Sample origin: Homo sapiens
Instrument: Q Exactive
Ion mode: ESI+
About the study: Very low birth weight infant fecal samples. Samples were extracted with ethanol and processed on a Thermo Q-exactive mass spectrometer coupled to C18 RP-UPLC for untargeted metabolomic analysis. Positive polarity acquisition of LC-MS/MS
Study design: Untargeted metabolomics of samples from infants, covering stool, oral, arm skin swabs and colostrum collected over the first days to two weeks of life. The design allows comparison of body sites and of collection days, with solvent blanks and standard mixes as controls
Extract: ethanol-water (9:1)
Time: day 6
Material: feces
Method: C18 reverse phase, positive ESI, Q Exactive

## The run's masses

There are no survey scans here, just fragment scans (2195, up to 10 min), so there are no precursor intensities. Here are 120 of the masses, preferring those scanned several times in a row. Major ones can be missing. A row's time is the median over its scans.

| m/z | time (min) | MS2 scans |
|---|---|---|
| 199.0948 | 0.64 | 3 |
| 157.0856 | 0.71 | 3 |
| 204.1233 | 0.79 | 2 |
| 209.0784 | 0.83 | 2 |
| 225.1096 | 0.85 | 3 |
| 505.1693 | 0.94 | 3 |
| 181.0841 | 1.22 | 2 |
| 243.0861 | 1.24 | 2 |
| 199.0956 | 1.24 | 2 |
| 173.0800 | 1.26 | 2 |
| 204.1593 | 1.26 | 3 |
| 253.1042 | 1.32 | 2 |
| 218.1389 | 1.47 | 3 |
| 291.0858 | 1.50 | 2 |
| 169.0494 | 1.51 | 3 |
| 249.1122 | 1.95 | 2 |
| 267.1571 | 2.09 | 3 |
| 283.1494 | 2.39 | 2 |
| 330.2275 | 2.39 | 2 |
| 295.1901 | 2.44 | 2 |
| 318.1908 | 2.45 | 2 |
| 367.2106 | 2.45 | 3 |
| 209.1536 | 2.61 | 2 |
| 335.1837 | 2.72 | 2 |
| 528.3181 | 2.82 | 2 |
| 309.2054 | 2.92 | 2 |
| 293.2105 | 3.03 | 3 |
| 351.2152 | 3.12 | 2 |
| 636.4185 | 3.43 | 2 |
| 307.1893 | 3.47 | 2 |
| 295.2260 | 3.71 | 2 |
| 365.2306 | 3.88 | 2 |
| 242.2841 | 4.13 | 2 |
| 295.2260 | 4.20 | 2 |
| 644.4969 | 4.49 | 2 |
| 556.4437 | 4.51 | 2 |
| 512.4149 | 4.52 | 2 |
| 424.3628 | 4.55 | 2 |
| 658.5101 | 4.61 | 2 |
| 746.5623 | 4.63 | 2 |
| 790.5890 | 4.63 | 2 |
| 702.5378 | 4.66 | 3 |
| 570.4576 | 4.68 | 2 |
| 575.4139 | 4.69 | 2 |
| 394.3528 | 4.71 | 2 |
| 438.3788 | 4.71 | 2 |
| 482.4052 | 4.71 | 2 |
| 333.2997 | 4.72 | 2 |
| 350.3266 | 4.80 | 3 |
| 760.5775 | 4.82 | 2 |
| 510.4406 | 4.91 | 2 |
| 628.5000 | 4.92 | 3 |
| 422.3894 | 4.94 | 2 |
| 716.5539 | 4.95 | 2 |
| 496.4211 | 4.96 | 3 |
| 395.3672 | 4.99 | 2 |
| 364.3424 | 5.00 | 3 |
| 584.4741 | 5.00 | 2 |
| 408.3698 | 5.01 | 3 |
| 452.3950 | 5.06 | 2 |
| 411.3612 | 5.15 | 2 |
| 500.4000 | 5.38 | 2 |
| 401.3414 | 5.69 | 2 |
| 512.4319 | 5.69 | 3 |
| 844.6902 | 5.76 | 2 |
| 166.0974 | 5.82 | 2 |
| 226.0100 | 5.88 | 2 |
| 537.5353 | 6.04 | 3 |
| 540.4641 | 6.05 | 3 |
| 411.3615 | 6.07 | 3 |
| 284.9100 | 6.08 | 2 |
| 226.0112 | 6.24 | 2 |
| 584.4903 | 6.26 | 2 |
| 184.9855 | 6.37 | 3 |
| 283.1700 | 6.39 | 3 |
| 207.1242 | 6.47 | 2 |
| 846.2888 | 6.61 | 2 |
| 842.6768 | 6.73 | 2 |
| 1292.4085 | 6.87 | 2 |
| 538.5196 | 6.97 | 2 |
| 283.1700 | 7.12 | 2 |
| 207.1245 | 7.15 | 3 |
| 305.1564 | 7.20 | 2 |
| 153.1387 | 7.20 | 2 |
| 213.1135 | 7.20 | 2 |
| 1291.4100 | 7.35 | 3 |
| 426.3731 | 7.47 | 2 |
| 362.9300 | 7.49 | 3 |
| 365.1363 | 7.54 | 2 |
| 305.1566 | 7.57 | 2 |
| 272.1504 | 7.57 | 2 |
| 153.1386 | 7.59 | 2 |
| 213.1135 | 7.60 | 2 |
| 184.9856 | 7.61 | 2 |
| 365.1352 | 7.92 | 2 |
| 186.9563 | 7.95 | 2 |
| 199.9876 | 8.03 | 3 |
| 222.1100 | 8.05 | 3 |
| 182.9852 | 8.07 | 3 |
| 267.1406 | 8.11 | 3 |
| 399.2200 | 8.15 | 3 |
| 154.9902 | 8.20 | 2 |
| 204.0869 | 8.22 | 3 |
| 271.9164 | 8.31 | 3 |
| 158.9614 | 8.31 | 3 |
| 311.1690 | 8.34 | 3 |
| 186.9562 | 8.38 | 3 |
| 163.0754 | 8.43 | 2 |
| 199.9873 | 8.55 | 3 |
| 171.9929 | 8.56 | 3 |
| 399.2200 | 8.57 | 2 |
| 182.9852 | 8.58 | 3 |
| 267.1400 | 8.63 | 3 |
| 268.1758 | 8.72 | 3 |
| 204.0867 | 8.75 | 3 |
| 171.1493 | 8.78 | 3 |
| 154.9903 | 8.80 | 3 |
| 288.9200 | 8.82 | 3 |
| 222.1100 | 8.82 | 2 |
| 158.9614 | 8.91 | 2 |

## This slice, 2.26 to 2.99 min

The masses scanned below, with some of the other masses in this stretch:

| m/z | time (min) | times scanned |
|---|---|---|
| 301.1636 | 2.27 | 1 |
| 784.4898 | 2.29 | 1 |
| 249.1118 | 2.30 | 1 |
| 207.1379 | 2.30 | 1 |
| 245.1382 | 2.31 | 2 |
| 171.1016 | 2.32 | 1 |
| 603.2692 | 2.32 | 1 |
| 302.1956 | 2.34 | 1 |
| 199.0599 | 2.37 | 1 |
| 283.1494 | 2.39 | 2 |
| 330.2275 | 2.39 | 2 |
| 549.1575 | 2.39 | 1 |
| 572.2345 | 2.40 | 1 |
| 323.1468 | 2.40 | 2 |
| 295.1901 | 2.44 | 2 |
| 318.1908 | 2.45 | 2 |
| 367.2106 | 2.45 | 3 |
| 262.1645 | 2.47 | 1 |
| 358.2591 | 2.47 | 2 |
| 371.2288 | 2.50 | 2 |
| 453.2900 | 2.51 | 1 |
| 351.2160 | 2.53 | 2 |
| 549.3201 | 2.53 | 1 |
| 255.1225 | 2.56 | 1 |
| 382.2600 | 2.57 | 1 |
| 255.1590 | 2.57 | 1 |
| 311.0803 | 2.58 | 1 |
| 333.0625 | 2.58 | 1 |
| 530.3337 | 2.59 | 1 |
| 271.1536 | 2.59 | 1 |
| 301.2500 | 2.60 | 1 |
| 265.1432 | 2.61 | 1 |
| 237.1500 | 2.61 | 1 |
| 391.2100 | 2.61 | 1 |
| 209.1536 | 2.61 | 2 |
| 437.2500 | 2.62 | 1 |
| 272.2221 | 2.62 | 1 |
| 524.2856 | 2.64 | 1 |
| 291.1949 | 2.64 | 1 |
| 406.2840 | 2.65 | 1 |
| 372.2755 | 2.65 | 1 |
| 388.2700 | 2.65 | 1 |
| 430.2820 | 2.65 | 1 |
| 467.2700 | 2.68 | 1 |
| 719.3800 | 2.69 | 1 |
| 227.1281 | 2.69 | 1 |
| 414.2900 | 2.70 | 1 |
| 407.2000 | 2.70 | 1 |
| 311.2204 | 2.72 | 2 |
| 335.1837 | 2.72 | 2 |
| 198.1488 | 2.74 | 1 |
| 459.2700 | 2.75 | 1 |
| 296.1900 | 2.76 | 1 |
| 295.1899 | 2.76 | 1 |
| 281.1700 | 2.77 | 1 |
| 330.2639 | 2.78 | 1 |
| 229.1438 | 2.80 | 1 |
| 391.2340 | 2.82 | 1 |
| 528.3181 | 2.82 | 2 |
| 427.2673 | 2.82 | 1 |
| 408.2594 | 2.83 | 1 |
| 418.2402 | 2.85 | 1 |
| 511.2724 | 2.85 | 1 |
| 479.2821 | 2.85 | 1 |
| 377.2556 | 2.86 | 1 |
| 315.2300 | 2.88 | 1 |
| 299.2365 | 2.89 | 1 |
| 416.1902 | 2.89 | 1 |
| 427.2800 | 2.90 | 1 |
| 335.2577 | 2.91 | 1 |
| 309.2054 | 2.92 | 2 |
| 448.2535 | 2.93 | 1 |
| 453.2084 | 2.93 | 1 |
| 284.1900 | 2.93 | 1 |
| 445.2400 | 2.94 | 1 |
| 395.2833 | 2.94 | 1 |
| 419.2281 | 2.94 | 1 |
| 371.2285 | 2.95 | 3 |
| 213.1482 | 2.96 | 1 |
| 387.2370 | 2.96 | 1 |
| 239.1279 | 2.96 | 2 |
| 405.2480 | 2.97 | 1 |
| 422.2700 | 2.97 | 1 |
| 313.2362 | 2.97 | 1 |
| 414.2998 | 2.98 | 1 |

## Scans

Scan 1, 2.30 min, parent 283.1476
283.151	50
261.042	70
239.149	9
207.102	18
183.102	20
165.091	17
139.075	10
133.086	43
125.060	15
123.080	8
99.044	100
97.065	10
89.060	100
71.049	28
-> Fragments with one fitting formula: 89.060 C4H9O2+. Possible markers: 89.060 (polyethylene glycol unit).

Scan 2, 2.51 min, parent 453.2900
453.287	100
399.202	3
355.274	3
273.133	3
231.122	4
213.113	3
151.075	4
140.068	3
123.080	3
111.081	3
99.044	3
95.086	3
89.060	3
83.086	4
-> Fragments with one fitting formula: 95.086 C7H11+, 89.060 C4H9O2+, 83.086 C6H11+. Possible markers: 89.060 (polyethylene glycol unit).

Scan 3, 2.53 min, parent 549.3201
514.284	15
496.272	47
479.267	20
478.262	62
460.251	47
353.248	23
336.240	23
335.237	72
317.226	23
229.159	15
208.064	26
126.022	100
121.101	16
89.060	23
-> C26H49N2O8S+; most likely C26H45NO8S as [M+NH4]+. No structure assigned. A better scan would help confirm this. Estimated probability 0.78.
Peak formulas, by exact mass:
- 89.060 C4H9O2+
- 121.101 C9H13+
- 126.022 C2H8NO3S+
- 208.064 C7H14NO4S+
- 229.159 C16H21O+
- 317.226 C16H33N2O2S+
- 460.251 C26H38NO4S+
- 478.262 C26H40NO5S+
- 496.272 C26H42NO6S+ (2 H2O + NH3 lost)
- 514.284 C26H44NO7S+ (H2O + NH3 lost)

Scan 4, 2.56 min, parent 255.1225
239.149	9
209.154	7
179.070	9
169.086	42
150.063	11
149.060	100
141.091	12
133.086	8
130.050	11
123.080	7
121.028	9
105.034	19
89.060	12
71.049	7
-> [M+H]+ of C13H18O5; best candidate, uncertain: 2-[2-(2-hydroxyethoxy)ethoxy]ethyl benzoate, O=C(OCCOCCOCCO)c1ccccc1. Estimated probability 0.59. Likely class: Benzene and substituted derivatives.
Possible structures for C13H18O5 [M+H]+ (probability):
- 59% 2-[2-(2-hydroxyethoxy)ethoxy]ethyl benzoate, O=C(OCCOCCOCCO)c1ccccc1
- 41% something else
Peak formulas, by exact mass:
- 71.049 C4H7O+
- 89.060 C4H9O2+
- 105.034 C7H5O+
- 121.028 C7H5O2+
- 123.080 C8H11O+
- 133.086 C6H13O3+
- 141.091 C8H13O2+
- 149.060 C9H9O2+
- 169.086 C9H13O3+ (C4H6O2 lost)
- 179.070 C10H11O3+ (C3H8O2 lost)

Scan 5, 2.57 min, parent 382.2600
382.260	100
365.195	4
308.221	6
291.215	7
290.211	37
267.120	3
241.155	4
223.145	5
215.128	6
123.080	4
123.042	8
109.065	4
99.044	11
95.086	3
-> Best ion formula, uncertain: C21H36NO5+. Estimated probability 0.73.
Peak formulas, by exact mass:
- 95.086 C7H11+
- 99.044 C5H7O2+
- 109.065 C7H9O+
- 123.080 C8H11O+
- 215.128 C11H19O4+
- 290.211 C18H28NO2+ (C3H8O3 lost)
- 308.221 C18H30NO3+ (C3H6O2 lost)
- 382.260 C21H36NO5+ precursor

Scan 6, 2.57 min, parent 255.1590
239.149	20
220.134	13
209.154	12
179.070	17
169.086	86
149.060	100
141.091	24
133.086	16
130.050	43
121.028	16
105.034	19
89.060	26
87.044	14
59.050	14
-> C14H23O4+; most likely C14H22O4 as [M+H]+. No structure assigned. Estimated probability 0.94.
Peak formulas, by exact mass:
- 59.050 C3H7O+
- 87.044 C4H7O2+
- 105.034 C7H5O+
- 121.028 C7H5O2+
- 141.091 C8H13O2+
- 169.086 C9H13O3+ (C5H10O lost)
- 209.154 C13H21O2+ (CH2O2 lost)

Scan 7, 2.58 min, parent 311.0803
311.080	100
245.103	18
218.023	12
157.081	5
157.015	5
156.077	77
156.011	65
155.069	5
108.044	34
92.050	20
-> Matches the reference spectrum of Sulfadimethoxine. Formula C12H14N4O4S, ion [M+H]+, structure COc1cc(NS(=O)(=O)c2ccc(N)cc2)nc(OC)n1. The isomer Sulfadoxine (COc1ncnc(NS(=O)(=O)c2ccc(N)cc2)c1OC) fits about as well.
Peak formulas, by exact mass:
- 92.050 C6H6N+
- 108.044 C6H6NO+
- 156.011 C6H6NO2S+
- 156.077 C6H10N3O2+
- 218.023 C6H8N3O4S+ (C6H7N lost)
- 245.103 C12H13N4O2+ (H2O2S lost)
- 311.080 C12H15N4O4S+ precursor

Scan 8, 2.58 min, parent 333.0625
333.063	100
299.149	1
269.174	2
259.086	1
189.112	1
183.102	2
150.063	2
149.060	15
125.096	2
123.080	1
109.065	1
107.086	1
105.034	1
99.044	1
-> Elutes with scan 7, and together they fit one molecule, C12H14N4O4S, as [M+H]+ there and [M+Na]+ here. Tentatively Sulfadimethoxine, COc1cc(NS(=O)(=O)c2ccc(N)cc2)nc(OC)n1 or a related isomer (C12H14N4O4S, [M+Na]+). Another ion of the same compound would help confirm this. Estimated probability 0.64.
Peak formulas, by exact mass:
- 99.044 C5H7O2+
- 105.034 C7H5O+
- 107.086 C8H11+
- 109.065 C7H9O+
- 123.080 C8H11O+
- 125.096 C8H13O+
- 149.060 C9H9O2+
- 183.102 C11H14NNa+•
- 333.063 C12H14N4NaO4S+ precursor

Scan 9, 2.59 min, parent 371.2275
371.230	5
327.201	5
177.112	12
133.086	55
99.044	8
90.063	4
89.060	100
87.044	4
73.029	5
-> [M+H]+ of C16H34O9; probably Octaethylene glycol, OCCOCCOCCOCCOCCOCCOCCOCCO or a near isomer. Estimated probability 0.83.
Possible structures for C16H34O9 [M+H]+ (probability):
- 43% Octaethylene glycol, OCCOCCOCCOCCOCCOCCOCCOCCO
- 57% something else
Peak formulas, by exact mass:
- 73.029 C3H5O2+
- 87.044 C4H7O2+
- 89.060 C4H9O2+
- 99.044 C5H7O2+
- 133.086 C6H13O3+
- 177.112 C8H17O4+
- 327.201 C14H31O8+ (C2H4O lost)
- 371.230 C16H35O9+ precursor

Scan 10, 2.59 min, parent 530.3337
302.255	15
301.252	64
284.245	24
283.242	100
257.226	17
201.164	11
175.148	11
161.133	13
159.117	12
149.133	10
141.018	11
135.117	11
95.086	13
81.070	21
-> C27H48NO9+; most likely C27H44O9 as [M+NH4]+. No structure assigned. Estimated probability 0.84.
Peak formulas, by exact mass:
- 81.070 C6H9+
- 95.086 C7H11+
- 135.117 C10H15+
- 141.018 C6H5O4+
- 149.133 C11H17+
- 159.117 C12H15+
- 161.133 C12H17+
- 175.148 C13H19+
- 201.164 C15H21+
- 257.226 C19H29+
- 283.242 C21H31+
- 301.252 C21H33O+

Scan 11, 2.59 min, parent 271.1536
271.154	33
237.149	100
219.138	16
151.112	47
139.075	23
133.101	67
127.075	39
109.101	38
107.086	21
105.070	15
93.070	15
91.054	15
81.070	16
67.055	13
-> Best ion formula, uncertain: C14H23O5+. A better scan would help confirm this. Estimated probability 0.72.
Peak formulas, by exact mass:
- 67.055 C5H7+
- 81.070 C6H9+
- 91.054 C7H7+
- 93.070 C7H9+
- 105.070 C8H9+
- 107.086 C8H11+
- 109.101 C8H13+
- 127.075 C7H11O2+
- 133.101 C10H13+
- 139.075 C8H11O2+
- 151.112 C10H15O+
- 271.154 C14H23O5+ precursor

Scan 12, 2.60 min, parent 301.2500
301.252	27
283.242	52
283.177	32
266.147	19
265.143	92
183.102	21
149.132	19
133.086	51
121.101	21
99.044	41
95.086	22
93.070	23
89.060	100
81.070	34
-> Best ion formula, uncertain: C21H33O+. A better scan would help confirm this.

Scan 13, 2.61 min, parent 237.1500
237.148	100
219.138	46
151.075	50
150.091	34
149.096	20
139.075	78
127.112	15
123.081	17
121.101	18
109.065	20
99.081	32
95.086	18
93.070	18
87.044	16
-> Comes out with scan 6, and the two masses fit one molecule, C14H22O4, as [M+H]+ there and [M+H-H2O]+ here. The ion is then C14H21O3+.
Peak formulas, by exact mass:
- 87.044 C4H7O2+
- 93.070 C7H9+
- 95.086 C7H11+
- 99.081 C6H11O+
- 109.065 C7H9O+
- 121.101 C9H13+
- 123.081 C8H11O+
- 127.112 C8H15O+
- 139.075 C8H11O2+ (C6H10O lost)
- 149.096 C10H13O+ (C4H8O2 lost)
- 151.075 C9H11O2+ (C5H10O lost)
- 219.138 C14H19O2+ (H2O lost)
- 237.148 C14H21O3+ precursor

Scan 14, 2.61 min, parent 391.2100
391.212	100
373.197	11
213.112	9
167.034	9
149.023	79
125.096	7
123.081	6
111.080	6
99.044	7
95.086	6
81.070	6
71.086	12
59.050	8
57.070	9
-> C20H32NaO6+; most likely C20H32O6 as [M+Na]+. No structure assigned. Estimated probability 0.77.
Peak formulas, by exact mass:
- 57.070 C4H9+
- 59.050 C3H7O+
- 71.086 C5H11+
- 81.070 C6H9+
- 95.086 C7H11+
- 99.044 C5H7O2+
- 111.080 C7H11O+
- 123.081 C8H11O+
- 125.096 C8H13O+
- 149.023 C8H5O3+
- 167.034 C8H7O4+
- 213.112 C11H17O4+
- 373.197 C20H30NaO5+ (H2O lost)
- 391.212 C20H32NaO6+ precursor

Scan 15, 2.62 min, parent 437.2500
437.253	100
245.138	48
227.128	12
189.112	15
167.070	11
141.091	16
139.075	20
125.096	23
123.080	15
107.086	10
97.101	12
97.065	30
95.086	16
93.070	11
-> Tentative formulas, best first: C24H37O7+ 0.55; C22H38NaO7+ 0.20. If C24H37O7+: assigned product ions: 245.138 C12H21O5+, 227.128 C12H19O4+, 189.112 C9H17O4+, 167.070 C9H11O3+, 141.091 C8H13O2+, 139.075 C8H11O2+, 125.096 C8H13O+, 123.080 C8H11O+, 107.086 C8H11+, 97.101 C7H13+, 97.065 C6H9O+, 95.086 C7H11+, 93.070 C7H9+.

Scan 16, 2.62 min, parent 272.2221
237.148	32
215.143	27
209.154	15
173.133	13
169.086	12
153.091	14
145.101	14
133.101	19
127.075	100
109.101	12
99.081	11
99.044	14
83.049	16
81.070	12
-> C15H30NO3+; most likely C15H26O3 as [M+NH4]+. No structure assigned. Estimated probability 0.81.
Peak formulas, by exact mass:
- 81.070 C6H9+
- 83.049 C5H7O+
- 99.044 C5H7O2+
- 99.081 C6H11O+
- 109.101 C8H13+
- 127.075 C7H11O2+
- 133.101 C10H13+
- 145.101 C11H13+
- 173.133 C13H17+
- 209.154 C13H21O2+

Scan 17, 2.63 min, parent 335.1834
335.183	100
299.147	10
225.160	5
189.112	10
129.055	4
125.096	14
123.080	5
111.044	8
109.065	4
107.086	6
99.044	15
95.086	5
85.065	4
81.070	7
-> C17H28NaO5+; most likely C17H28O5 as [M+Na]+. No structure assigned. A better scan would help confirm this. Estimated probability 0.73.
Peak formulas, by exact mass:
- 81.070 C6H9+
- 85.065 C5H9O+
- 95.086 C7H11+
- 99.044 C5H7O2+
- 107.086 C8H11+
- 109.065 C7H9O+
- 111.044 C6H7O2+
- 123.080 C8H11O+
- 125.096 C8H13O+
- 129.055 C6H9O3+
- 189.112 C9H17O4+
- 335.183 C17H28NaO5+ precursor

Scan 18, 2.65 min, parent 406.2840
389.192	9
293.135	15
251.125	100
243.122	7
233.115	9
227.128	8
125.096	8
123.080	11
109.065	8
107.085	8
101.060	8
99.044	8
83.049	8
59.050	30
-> Fragments with one fitting formula: 107.085 C8H11+, 59.050 C3H7O+.

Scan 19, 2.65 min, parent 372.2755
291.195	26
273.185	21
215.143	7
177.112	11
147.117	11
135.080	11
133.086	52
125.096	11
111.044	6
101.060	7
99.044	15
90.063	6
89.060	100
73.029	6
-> Best ion formula, uncertain: C20H38NO5+. Estimated probability 0.59.
Peak formulas, by exact mass:
- 73.029 C3H5O2+
- 99.044 C5H7O2+
- 101.060 C5H9O2+
- 111.044 C6H7O2+
- 125.096 C8H13O+
- 135.080 C9H11O+
- 147.117 C11H15+
- 273.185 C18H25O2+
- 291.195 C18H27O3+

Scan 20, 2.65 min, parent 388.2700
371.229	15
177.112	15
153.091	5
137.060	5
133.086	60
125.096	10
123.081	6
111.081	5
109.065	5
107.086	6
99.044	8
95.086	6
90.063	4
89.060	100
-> C20H38NO6+; most likely C20H34O6 as [M+NH4]+. No structure assigned. Estimated probability 0.84.
Peak formulas, by exact mass:
- 89.060 C4H9O2+
- 95.086 C7H11+
- 99.044 C5H7O2+
- 107.086 C8H11+
- 109.065 C7H9O+
- 111.081 C7H11O+
- 123.081 C8H11O+
- 125.096 C8H13O+
- 133.086 C6H13O3+
- 137.060 C8H9O2+
- 153.091 C9H13O2+
- 177.112 C8H17O4+

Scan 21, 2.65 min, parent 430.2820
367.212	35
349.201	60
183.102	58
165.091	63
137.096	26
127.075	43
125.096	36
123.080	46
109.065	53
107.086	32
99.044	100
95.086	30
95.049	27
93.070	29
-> C22H40NO7+; most likely C22H36O7 as [M+NH4]+. No structure assigned. A better scan would help confirm this. Estimated probability 0.81.
Peak formulas, by exact mass:
- 93.070 C7H9+
- 95.049 C6H7O+
- 95.086 C7H11+
- 99.044 C5H7O2+
- 107.086 C8H11+
- 109.065 C7H9O+
- 123.080 C8H11O+
- 125.096 C8H13O+
- 127.075 C7H11O2+
- 137.096 C9H13O+
- 165.091 C10H13O2+
- 183.102 C10H15O3+
- 349.201 C20H29O5+
- 367.212 C20H31O6+

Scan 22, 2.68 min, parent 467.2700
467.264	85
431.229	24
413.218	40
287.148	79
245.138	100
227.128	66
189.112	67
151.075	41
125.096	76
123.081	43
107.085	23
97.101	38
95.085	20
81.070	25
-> Fragments with one fitting formula: 107.085 C8H11+, 97.101 C7H13+, 95.085 C7H11+, 81.070 C6H9+.

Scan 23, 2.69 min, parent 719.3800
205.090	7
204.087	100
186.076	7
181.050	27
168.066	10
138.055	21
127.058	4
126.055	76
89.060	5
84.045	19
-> Best ion formula, uncertain: C34H59N2O12S+. Estimated probability 0.50.
Peak formulas, by exact mass:
- 84.045 C4H6NO+
- 89.060 C4H9O2+
- 126.055 C6H8NO2+
- 138.055 C7H8NO2+
- 168.066 C8H10NO3+
- 181.050 C9H9O4+
- 186.076 C8H12NO4+
- 204.087 C8H14NO5+

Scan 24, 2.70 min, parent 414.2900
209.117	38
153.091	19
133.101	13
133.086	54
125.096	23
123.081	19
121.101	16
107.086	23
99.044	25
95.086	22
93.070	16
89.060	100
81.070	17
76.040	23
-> Fragments with one fitting formula: 133.101 C10H13+, 121.101 C9H13+, 107.086 C8H11+, 95.086 C7H11+, 93.070 C7H9+, 89.060 C4H9O2+, 81.070 C6H9+, 76.040 C2H6NO2+. Possible markers: 89.060 (polyethylene glycol unit).

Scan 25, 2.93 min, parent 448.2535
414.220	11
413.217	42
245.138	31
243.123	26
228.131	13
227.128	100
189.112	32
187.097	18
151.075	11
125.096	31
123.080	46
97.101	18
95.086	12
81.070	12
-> Best ion formula, uncertain: C21H38NO9+.
Peak formulas, by exact mass:
- 81.070 C6H9+
- 95.086 C7H11+
- 97.101 C7H13+
- 123.080 C8H11O+
- 125.096 C8H13O+
- 151.075 C9H11O2+
- 187.097 C9H15O4+
- 189.112 C9H17O4+
- 227.128 C12H19O4+
- 243.123 C12H19O5+
- 245.138 C12H21O5+
- 413.217 C21H33O8+ (H2O + NH3 lost)

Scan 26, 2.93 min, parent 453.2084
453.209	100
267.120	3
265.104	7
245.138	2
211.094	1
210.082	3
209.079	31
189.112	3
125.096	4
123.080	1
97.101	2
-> C21H34NaO9+; most likely C21H34O9 as [M+Na]+. No structure assigned. Estimated probability 0.88.
Peak formulas, by exact mass:
- 97.101 C7H13+
- 123.080 C8H11O+
- 125.096 C8H13O+
- 189.112 C9H17O4+
- 209.079 C9H14NaO4+
- 211.094 C9H16NaO4+
- 265.104 C12H18NaO5+
- 267.120 C12H20NaO5+
- 453.209 C21H34NaO9+ precursor

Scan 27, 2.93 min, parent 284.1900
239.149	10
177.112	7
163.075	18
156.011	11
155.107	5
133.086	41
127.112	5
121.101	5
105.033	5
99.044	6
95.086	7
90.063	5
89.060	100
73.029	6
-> Fragments with one fitting formula: 121.101 C9H13+, 95.086 C7H11+, 73.029 C3H5O2+.

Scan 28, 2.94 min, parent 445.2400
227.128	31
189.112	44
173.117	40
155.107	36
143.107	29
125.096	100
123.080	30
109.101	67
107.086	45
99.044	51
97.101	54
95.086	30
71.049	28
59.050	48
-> Best ion formula, uncertain: C22H37O9+. A better scan would help confirm this. Estimated probability 0.75.
Peak formulas, by exact mass:
- 59.050 C3H7O+
- 71.049 C4H7O+
- 95.086 C7H11+
- 97.101 C7H13+
- 99.044 C5H7O2+
- 107.086 C8H11+
- 109.101 C8H13+
- 123.080 C8H11O+
- 125.096 C8H13O+
- 143.107 C8H15O2+
- 155.107 C9H15O2+
- 173.117 C9H17O3+
- 189.112 C9H17O4+
- 227.128 C12H19O4+

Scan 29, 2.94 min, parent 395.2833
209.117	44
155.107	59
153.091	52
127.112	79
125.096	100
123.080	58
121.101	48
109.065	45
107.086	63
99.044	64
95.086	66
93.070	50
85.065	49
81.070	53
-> Fragments with one fitting formula: 121.101 C9H13+, 107.086 C8H11+, 95.086 C7H11+, 93.070 C7H9+, 81.070 C6H9+. Tentative formulas, best first: C20H43O5S+ 0.12.

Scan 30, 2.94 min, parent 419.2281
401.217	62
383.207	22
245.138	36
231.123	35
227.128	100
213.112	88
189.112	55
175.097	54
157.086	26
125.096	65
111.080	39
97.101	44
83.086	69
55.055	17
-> Best ion formula, uncertain: C20H35O9+.
Peak formulas, by exact mass:
- 55.055 C4H7+
- 83.086 C6H11+
- 97.101 C7H13+
- 111.080 C7H11O+
- 125.096 C8H13O+
- 157.086 C8H13O3+
- 175.097 C8H15O4+
- 189.112 C9H17O4+
- 213.112 C11H17O4+
- 227.128 C12H19O4+
- 231.123 C11H19O5+
- 245.138 C12H21O5+
- 383.207 C20H31O7+ (2 H2O lost)
- 401.217 C20H33O8+ (H2O lost)

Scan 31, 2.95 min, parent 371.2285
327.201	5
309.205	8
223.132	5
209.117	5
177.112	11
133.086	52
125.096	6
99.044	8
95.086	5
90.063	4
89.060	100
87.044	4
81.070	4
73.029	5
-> [M+H]+ of C16H34O9; probably Octaethylene glycol, OCCOCCOCCOCCOCCOCCOCCOCCO or a near isomer. Estimated probability 0.82.
Possible structures for C16H34O9 [M+H]+ (probability):
- 42% Octaethylene glycol, OCCOCCOCCOCCOCCOCCOCCOCCO
- 58% something else
Peak formulas, by exact mass:
- 73.029 C3H5O2+
- 81.070 C6H9+
- 87.044 C4H7O2+
- 89.060 C4H9O2+
- 95.086 C7H11+
- 99.044 C5H7O2+
- 125.096 C8H13O+
- 133.086 C6H13O3+
- 177.112 C8H17O4+
- 223.132 C13H19O3+
- 327.201 C14H31O8+ (C2H4O lost)

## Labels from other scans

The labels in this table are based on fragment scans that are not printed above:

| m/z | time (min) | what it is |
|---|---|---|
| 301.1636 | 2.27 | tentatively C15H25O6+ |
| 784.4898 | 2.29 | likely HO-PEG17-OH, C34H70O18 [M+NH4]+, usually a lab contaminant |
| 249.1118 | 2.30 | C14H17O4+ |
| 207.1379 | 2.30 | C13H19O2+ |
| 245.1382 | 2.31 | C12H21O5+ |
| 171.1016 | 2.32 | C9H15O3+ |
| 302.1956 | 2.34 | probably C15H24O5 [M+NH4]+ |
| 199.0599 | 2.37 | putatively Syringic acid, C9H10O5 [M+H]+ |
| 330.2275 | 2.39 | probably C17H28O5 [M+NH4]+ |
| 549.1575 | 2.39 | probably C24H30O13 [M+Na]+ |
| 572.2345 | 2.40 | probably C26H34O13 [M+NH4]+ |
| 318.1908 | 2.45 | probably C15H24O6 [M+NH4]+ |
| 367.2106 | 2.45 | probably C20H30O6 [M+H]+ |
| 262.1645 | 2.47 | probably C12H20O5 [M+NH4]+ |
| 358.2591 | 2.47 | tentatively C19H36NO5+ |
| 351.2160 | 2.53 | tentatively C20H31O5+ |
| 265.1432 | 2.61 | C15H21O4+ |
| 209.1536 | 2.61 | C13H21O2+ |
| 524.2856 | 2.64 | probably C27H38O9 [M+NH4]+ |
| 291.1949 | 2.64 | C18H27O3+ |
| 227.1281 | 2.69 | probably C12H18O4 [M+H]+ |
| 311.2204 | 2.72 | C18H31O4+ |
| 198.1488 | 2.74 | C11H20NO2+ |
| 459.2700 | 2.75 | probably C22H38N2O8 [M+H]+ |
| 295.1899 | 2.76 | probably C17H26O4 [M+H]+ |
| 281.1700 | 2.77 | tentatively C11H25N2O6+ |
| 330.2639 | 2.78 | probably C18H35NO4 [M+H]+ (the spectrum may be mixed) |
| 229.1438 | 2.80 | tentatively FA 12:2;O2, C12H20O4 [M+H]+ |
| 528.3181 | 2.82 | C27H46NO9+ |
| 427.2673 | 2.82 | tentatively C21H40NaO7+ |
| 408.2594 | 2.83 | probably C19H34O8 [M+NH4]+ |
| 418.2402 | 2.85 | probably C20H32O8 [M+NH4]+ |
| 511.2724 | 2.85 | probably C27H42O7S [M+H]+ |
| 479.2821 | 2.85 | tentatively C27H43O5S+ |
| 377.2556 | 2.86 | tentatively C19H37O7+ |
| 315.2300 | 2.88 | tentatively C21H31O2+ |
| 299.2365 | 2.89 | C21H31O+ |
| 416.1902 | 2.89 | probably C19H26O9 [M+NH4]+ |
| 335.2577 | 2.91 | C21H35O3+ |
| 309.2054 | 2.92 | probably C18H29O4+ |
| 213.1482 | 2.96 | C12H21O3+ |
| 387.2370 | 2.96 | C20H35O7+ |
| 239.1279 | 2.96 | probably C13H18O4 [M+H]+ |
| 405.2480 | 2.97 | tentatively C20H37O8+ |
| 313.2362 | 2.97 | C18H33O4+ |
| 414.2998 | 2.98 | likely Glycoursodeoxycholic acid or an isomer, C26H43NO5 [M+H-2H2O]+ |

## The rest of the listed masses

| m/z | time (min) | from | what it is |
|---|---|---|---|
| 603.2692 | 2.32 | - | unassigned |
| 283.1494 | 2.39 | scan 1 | unassigned |
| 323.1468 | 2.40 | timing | probably [M+Na]+ of the molecule that gives 318.1908 (C15H24O6) |
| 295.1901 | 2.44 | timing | probably [M+H-H2O]+ of the molecule that gives 330.2275 (C17H28O5) |
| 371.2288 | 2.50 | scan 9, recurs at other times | likely Octaethylene glycol or an isomer, C16H34O9 [M+H]+, usually a lab contaminant (perhaps background, or a peak's tail) |
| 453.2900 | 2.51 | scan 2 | unassigned |
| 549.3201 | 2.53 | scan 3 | probably C26H45NO8S [M+NH4]+ |
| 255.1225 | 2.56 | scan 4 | tentatively 2-[2-(2-hydroxyethoxy)ethoxy]ethyl benzoate, C13H18O5 [M+H]+, usually a lab contaminant |
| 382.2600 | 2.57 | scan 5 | tentatively C21H36NO5+ |
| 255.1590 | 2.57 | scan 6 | probably C14H22O4 [M+H]+ |
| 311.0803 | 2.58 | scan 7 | putatively Sulfadimethoxine or an isomer, C12H14N4O4S [M+H]+, often an added standard |
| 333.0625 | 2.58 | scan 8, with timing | probably [M+Na]+ of the molecule that gives 311.0803 (putatively Sulfadimethoxine or an isomer), often an added standard |
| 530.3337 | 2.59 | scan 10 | probably C27H44O9 [M+NH4]+ |
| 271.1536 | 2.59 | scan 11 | tentatively C14H23O5+ |
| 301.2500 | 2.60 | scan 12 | tentatively C21H33O+ |
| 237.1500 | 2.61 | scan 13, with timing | probably [M+H-H2O]+ of the molecule that gives 255.1590 (C14H22O4) |
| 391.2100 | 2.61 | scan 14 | probably C20H32O6 [M+Na]+ |
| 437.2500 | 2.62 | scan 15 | unassigned |
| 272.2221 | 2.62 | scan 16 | probably C15H26O3 [M+NH4]+ |
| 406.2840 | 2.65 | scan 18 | unassigned |
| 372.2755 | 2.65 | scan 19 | tentatively C20H38NO5+ |
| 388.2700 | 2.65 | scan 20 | probably C20H34O6 [M+NH4]+ |
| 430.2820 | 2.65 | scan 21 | probably C22H36O7 [M+NH4]+ |
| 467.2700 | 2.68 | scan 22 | unassigned |
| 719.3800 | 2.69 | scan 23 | tentatively C34H59N2O12S+ |
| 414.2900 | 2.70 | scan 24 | unassigned |
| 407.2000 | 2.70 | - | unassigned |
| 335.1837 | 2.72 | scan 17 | probably C17H28O5 [M+Na]+ |
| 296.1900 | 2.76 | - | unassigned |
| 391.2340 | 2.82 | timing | probably [M+H]+ of the molecule that gives 408.2594 (C19H34O8) |
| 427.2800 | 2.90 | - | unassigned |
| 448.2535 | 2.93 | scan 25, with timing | probably [M+NH4]+ of the molecule that gives 453.2084 (C21H34O9) |
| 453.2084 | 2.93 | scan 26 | probably C21H34O9 [M+Na]+ |
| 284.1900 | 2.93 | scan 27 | unassigned |
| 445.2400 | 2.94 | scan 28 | tentatively C22H37O9+ |
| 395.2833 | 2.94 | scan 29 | unassigned |
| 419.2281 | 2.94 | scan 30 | tentatively C20H35O9+ |
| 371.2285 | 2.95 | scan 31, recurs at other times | likely Octaethylene glycol or an isomer, C16H34O9 [M+H]+, usually a lab contaminant (perhaps background, or a peak's tail) |
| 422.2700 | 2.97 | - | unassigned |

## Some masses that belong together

- At 2.39 min, 2 masses probably come from one molecule, C17H28O5: 330.2275 [M+NH4]+ and 295.1901 [M+H-H2O]+.
- At 2.45 min, 2 masses probably come from one molecule, C15H24O6: 318.1908 [M+NH4]+ and 323.1468 [M+Na]+.
- At 2.57 min, 2 masses probably come from one molecule, C14H22O4: 255.1590 [M+H]+ and 237.1500 [M+H-H2O]+.
- At 2.58 min, 2 masses probably come from one molecule, putatively Sulfadimethoxine or an isomer (C12H14N4O4S), often an added standard: 311.0803 [M+H]+ and 333.0625 [M+Na]+.
- At 2.83 min, 2 masses probably come from one molecule, C19H34O8: 408.2594 [M+NH4]+ and 391.2340 [M+H]+.
- At 2.93 min, 2 masses probably come from one molecule, C21H34O9: 453.2084 [M+Na]+ and 448.2535 [M+NH4]+.